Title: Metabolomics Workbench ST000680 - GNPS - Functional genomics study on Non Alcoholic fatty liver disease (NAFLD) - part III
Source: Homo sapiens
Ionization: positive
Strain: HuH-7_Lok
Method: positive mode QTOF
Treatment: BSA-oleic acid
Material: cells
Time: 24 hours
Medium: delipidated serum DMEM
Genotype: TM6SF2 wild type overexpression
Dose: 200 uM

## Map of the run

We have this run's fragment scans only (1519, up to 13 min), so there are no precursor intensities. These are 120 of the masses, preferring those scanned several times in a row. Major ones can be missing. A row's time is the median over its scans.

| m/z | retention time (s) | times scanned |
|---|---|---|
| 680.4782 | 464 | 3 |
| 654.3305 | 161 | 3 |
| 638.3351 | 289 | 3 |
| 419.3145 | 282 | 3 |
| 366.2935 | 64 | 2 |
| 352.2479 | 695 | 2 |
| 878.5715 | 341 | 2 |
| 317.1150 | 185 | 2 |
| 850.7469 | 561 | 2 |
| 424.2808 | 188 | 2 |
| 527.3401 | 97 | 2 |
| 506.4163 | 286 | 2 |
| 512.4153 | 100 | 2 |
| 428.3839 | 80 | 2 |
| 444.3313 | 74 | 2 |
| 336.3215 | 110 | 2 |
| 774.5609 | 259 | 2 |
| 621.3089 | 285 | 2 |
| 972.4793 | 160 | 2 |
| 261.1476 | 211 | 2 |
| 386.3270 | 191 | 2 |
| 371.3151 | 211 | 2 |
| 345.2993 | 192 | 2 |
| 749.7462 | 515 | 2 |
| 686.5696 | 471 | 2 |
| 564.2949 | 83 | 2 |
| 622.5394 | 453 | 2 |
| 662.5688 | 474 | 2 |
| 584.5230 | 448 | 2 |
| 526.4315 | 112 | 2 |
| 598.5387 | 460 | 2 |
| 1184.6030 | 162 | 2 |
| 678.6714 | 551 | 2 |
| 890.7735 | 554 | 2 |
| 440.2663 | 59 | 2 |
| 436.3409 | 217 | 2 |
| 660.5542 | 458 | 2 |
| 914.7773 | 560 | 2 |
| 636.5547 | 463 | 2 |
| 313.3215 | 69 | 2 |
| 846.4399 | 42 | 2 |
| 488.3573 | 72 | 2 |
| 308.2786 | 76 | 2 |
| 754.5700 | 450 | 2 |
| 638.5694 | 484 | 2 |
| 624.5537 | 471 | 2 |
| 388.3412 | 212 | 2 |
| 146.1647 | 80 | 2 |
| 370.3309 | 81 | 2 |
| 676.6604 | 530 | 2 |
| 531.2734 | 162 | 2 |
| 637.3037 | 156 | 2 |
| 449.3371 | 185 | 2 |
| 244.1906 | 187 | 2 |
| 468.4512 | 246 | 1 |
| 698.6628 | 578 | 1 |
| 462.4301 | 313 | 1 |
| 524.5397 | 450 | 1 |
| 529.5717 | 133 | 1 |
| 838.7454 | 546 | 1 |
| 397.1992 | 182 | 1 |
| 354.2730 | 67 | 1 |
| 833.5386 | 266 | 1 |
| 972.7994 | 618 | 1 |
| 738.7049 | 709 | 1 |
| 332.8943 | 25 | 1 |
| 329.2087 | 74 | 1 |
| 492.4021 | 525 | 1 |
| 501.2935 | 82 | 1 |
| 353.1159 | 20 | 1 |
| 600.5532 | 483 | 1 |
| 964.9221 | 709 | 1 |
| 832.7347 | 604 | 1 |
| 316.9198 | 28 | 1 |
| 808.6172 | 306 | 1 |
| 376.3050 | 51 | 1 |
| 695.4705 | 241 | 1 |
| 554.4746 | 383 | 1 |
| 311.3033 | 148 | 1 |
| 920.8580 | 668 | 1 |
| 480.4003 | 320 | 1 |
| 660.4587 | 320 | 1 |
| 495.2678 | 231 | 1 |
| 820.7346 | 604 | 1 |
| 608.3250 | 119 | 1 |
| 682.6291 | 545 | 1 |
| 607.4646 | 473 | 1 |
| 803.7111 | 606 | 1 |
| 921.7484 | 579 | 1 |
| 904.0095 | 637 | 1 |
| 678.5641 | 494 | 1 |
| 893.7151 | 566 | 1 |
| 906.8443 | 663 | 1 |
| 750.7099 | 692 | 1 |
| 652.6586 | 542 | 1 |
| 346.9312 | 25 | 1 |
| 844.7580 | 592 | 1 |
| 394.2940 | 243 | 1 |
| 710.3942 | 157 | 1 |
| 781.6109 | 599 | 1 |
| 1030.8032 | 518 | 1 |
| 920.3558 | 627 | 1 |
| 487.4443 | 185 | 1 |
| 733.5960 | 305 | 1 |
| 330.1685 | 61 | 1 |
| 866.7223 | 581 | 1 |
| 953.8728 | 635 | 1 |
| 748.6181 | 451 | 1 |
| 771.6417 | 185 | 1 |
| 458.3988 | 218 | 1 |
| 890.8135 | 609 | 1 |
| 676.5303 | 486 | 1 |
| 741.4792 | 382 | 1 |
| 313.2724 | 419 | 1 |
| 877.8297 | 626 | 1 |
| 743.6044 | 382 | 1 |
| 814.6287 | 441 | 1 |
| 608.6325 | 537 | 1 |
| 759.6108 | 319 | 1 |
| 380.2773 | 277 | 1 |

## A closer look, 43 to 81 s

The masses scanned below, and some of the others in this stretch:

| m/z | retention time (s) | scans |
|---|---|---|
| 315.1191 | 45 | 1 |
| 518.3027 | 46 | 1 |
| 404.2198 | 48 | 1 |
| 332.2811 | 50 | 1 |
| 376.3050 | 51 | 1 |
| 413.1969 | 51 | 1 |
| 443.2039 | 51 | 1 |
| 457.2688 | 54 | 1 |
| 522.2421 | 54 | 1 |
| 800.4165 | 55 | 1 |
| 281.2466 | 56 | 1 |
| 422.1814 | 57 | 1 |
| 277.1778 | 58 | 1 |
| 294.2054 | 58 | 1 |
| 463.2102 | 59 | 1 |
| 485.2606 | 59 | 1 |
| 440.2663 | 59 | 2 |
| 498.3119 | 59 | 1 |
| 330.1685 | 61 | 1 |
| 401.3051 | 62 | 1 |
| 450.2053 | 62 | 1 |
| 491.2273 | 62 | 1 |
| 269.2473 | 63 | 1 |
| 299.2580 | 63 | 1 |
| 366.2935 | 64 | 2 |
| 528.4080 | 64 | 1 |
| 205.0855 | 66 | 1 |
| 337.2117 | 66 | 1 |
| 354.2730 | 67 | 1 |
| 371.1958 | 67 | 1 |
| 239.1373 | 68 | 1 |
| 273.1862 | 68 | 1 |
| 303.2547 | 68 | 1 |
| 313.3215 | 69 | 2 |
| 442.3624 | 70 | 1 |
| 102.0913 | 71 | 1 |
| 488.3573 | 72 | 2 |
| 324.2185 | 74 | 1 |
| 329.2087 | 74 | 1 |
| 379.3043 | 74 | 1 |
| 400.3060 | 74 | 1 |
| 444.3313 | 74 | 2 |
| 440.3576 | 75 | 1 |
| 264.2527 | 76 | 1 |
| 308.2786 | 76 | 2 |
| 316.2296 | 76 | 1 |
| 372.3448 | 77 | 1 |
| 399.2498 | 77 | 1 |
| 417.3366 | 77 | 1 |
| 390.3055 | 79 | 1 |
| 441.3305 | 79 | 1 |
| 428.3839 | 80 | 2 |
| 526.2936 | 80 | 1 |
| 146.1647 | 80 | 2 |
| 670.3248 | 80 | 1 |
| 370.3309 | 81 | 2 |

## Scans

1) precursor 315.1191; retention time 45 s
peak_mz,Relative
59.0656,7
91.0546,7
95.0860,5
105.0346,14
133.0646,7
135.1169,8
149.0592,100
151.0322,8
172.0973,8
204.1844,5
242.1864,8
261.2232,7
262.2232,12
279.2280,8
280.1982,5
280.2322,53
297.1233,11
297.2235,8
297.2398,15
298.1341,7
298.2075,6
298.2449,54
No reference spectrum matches. No confident formula. Small ions: 172.0973 C8H14NO3+, 135.1169 C10H15+, 95.0860 C7H11+, 91.0546 C7H7+.

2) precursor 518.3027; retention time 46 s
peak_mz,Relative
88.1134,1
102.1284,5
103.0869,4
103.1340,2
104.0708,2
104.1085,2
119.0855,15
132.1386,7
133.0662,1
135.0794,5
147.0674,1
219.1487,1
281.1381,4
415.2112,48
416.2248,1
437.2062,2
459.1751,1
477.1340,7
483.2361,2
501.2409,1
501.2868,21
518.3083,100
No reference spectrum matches. No confident formula. Small ions: 132.1386 C7H18NO+, 119.0855 C9H11+, 103.0869 C4H11N2O+, 102.1284 C6H16N+.

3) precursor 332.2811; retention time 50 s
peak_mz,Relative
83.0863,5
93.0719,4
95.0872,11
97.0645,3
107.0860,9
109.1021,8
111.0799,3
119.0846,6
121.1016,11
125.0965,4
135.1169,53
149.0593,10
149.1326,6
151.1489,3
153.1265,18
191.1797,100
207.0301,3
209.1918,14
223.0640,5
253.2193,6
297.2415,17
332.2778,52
Ion C18H38NO4+, likely [M+NH4]+ of C18H34O4; structure open.

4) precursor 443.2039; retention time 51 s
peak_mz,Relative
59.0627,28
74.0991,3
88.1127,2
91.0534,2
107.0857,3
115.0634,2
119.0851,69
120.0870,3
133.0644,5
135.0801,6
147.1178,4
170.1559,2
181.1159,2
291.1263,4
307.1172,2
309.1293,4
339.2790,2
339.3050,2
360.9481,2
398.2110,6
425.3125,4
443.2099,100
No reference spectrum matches. No confident formula. Small ions: 147.1178 C11H15+, 119.0851 C9H11+.

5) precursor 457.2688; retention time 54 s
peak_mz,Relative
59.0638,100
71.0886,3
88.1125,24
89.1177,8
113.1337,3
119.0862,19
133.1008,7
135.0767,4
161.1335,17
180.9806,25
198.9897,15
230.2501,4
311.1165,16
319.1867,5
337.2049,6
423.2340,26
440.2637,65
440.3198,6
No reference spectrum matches. No confident formula. Small ions: 161.1335 C12H17+, 133.1008 C10H13+, 119.0862 C9H11+, 88.1125 C5H14N+.

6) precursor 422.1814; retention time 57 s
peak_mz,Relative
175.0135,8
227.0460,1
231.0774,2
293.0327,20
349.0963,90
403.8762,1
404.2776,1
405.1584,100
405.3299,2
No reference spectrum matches. Ranked ion formulas (unconfirmed): C21H29ClN3O4+ 0.22.

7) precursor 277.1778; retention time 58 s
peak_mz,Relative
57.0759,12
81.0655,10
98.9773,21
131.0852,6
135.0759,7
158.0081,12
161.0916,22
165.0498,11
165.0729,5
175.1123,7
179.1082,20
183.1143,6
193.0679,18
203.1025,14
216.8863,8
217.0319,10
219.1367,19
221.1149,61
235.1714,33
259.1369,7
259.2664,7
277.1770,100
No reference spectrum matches. No confident formula. Mass differences fit C4H8 to 221.1149. Small ions: 131.0852 C10H11+.

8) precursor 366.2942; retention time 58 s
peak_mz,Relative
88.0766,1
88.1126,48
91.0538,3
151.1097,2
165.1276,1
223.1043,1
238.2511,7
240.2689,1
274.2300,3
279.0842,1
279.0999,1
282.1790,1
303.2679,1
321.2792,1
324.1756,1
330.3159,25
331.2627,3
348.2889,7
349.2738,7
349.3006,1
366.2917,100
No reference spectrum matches. No confident formula. Small ions: 91.0538 C7H7+, 88.1126 C5H14N+.

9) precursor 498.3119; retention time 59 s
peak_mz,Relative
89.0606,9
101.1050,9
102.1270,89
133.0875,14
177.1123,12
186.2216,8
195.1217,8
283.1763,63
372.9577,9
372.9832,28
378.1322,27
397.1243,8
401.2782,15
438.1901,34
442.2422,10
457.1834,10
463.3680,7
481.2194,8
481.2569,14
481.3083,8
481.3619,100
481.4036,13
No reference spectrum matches. No confident formula. Small ions: 102.1270 C6H16N+, 89.0606 C4H9O2+.

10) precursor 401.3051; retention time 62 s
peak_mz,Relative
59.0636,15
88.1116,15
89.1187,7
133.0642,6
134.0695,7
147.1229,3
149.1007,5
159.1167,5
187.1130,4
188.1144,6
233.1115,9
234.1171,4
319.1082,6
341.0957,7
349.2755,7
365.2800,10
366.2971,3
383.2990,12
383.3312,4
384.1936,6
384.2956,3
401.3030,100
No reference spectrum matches. No confident formula. Small ions: 159.1167 C12H15+, 88.1116 C5H14N+.

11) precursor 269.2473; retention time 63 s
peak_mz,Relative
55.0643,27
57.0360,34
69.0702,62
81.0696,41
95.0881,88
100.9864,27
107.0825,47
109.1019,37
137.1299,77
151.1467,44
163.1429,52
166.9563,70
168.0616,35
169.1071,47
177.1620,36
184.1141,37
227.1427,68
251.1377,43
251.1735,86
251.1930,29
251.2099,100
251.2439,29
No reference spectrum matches. No confident formula. Small ions: 109.1019 C8H13+, 81.0696 C6H9+, 69.0702 C5H9+.

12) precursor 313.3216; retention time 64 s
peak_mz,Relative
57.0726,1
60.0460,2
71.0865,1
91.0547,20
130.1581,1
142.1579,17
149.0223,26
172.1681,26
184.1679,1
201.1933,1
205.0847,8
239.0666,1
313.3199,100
Best ion formula, uncertain: C19H41N2O+. A better scan would help confirm this.

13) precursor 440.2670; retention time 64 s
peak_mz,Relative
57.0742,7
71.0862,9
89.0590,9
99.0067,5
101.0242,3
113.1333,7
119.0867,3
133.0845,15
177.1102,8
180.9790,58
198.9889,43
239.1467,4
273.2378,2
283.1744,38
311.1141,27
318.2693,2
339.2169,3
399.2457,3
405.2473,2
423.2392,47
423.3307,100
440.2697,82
Composition C20H42NO7S+; not identified further. Confidence 1.00.
Peak assignments:
  71.0862 C5H11+
  89.0590 C4H9O2+
  99.0067 C4H3O3+
  113.1333 C8H17+
  180.9790 C4H5O6S+
  283.1744 C12H27O7+
  311.1141 C12H23O7S+
  423.2392 C20H39O7S+ (NH3 lost)
  440.2697 C20H42NO7S+ precursor

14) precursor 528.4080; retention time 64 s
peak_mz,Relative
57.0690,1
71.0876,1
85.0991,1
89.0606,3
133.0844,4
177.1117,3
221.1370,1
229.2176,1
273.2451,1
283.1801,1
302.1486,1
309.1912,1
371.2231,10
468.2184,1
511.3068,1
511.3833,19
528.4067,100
[M+NH4]+ of C26H54O9; a weak lead is CCCCCCCCCCOCCOCCOCCOCCOCCOCCOCCOCCO or something close to it. Confidence 0.58. Likely class: Organooxygen compounds.
Peak assignments:
  89.0606 C4H9O2+
  177.1117 C8H17O4+
  221.1370 C10H21O5+
  229.2176 C14H29O2+
  511.3833 C26H55O9+ (NH3 lost)
  528.4067 C26H58NO9+ precursor

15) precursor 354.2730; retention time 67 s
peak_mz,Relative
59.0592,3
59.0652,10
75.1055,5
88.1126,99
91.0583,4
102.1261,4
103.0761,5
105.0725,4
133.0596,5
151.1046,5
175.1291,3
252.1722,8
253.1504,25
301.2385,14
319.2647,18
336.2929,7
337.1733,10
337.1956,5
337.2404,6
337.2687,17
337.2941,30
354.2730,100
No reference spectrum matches. No confident formula. Small ions: 103.0761 C5H11O2+, 88.1126 C5H14N+.

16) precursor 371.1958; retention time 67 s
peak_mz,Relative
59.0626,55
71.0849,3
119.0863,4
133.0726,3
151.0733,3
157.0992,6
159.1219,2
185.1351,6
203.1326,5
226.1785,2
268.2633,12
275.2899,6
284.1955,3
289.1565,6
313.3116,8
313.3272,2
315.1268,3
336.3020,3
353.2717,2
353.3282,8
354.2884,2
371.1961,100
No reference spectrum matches. No confident formula. Small ions: 119.0863 C9H11+, 71.0849 C5H11+.

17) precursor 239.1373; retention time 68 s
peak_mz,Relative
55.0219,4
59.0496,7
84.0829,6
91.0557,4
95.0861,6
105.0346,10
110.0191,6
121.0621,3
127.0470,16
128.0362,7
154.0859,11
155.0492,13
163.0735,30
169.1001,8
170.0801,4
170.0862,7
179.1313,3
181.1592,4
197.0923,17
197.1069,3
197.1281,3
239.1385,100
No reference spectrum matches. No confident formula. Mass differences fit C2H2O to 197.1281. Small ions: 95.0861 C7H11+, 59.0496 C3H7O+.

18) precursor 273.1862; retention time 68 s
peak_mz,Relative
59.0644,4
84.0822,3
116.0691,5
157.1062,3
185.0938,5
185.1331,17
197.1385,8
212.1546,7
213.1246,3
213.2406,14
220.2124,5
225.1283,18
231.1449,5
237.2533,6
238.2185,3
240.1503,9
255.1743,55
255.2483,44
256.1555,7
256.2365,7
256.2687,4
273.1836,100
[M+H]+ of C18H24O2; a weak lead is Galaxolidone, CC1COC(=O)c2cc3c(cc21)C(C)(C)C(C)C3(C)C or something close to it. A better scan would help confirm this. Confidence 0.67.
Candidates for C18H24O2 [M+H]+, with the chance of each:
  Galaxolidone, CC1COC(=O)c2cc3c(cc21)C(C)(C)C(C)C3(C)C, p=0.42
  none of these, p=0.58
Peak assignments:
  185.1331 C14H17+ (C4H8O2 lost)
  212.1546 C16H20+•
  225.1283 C16H17O+
  240.1503 C17H20O+•
  255.1743 C18H23O+ (H2O lost)
  273.1836 C18H25O2+ precursor

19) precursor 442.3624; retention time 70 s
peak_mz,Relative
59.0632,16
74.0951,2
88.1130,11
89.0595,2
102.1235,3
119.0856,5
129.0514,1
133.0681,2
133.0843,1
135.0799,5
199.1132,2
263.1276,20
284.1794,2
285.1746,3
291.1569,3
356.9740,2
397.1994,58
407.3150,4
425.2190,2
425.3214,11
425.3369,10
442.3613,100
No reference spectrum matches. No confident formula. Mass differences fit NH3 to 425.3369. Small ions: 119.0856 C9H11+, 88.1130 C5H14N+.

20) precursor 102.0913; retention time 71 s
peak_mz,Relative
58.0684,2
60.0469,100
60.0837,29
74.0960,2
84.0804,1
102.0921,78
Best ion formula, uncertain: C5H12NO+.

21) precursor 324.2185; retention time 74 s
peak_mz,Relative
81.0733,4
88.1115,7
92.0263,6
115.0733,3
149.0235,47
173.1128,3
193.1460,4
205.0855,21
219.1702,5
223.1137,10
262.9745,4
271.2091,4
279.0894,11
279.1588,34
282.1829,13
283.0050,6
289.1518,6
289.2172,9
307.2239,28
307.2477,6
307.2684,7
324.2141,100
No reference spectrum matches. No confident formula. Small ions: 88.1115 C5H14N+.

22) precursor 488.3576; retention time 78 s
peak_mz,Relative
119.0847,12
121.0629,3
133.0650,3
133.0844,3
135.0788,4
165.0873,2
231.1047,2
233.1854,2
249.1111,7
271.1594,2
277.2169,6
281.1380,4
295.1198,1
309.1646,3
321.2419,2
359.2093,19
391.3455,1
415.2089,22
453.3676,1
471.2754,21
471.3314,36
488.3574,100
Best ion formula, uncertain: C26H50NO7+. A better scan would help confirm this.

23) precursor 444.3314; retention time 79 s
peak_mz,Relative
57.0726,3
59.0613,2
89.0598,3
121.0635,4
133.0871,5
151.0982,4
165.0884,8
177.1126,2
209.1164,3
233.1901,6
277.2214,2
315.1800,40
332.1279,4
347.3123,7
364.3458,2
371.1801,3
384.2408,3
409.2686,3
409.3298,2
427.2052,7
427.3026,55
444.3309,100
Tentatively CC(C)(C)CC(C)(C)c1ccc(OCCOCCOCCOCCOCCO)cc1 (C24H42O6, [M+NH4]+). A better scan would help confirm this. Confidence 0.66.
Candidates for C24H42O6 [M+NH4]+, with the chance of each:
  CC(C)(C)CC(C)(C)c1ccc(OCCOCCOCCOCCOCCO)cc1, p=0.66
  none of these, p=0.34
Peak assignments:
  209.1164 C12H17O3+
  233.1901 C16H25O+
  315.1800 C16H27O6+
  427.3026 C24H43O6+ (NH3 lost)
  444.3309 C24H46NO6+ precursor

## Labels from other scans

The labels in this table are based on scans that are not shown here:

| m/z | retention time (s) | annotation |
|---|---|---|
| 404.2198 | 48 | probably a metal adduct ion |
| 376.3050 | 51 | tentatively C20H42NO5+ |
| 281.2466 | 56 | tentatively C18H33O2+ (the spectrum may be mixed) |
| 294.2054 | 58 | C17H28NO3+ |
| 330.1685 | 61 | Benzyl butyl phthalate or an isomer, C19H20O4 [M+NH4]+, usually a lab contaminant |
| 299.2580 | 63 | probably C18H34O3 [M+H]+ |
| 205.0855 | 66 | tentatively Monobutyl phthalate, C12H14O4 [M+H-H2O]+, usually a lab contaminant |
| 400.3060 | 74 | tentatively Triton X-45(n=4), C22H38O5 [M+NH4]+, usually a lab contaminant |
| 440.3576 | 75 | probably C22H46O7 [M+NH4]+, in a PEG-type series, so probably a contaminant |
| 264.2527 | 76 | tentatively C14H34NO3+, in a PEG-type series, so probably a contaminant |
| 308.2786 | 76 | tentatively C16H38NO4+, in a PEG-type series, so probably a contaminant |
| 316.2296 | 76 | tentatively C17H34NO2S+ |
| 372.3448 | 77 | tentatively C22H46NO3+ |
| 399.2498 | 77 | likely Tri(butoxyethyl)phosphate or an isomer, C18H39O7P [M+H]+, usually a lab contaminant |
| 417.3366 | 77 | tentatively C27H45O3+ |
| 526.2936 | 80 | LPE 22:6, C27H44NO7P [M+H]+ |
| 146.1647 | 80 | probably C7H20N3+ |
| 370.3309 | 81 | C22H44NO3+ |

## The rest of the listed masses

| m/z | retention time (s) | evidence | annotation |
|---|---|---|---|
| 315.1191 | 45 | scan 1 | no label |
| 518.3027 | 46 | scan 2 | no label |
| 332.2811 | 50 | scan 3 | probably C18H34O4 [M+NH4]+ |
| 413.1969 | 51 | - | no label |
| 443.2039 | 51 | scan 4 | no label |
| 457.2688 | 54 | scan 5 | no label |
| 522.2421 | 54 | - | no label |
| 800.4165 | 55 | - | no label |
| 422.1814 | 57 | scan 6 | no label |
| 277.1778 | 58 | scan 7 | no label |
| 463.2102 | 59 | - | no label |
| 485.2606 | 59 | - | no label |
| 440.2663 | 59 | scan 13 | C20H42NO7S+ |
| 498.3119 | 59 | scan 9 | no label |
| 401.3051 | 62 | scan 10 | no label |
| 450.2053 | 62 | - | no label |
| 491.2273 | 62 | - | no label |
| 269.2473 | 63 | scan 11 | no label |
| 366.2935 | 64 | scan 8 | no label |
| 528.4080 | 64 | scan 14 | tentatively CCCCCCCCCCOCCOCCOCCOCCOCCOCCOCCOCCO or an isomer, C26H54O9 [M+NH4]+, usually a lab contaminant |
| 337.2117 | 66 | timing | probably [M+K]+ of the molecule that gives 299.2580 (C18H34O3) |
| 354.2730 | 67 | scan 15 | no label |
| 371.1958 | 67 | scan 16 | no label |
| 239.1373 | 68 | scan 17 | no label |
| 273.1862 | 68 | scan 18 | tentatively Galaxolidone or an isomer, C18H24O2 [M+H]+, usually a lab contaminant |
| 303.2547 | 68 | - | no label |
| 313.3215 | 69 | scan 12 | tentatively C19H41N2O+ |
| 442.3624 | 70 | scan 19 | no label |
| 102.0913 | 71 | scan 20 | tentatively C5H12NO+ |
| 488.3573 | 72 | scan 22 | tentatively C26H50NO7+ |
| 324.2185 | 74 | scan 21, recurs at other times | no label (perhaps background, or a peak's tail) |
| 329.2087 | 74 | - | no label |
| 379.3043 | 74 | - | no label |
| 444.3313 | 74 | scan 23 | tentatively CC(C)(C)CC(C)(C)c1ccc(OCCOCCOCCOCCOCCO)cc1, C24H42O6 [M+NH4]+, usually a lab contaminant |
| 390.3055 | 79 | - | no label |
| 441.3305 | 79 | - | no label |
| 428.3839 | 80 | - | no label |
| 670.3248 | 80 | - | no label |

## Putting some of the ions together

- At 63 s, 2 masses probably come from one molecule, C18H34O3: 299.2580 [M+H]+ and 337.2117 [M+K]+.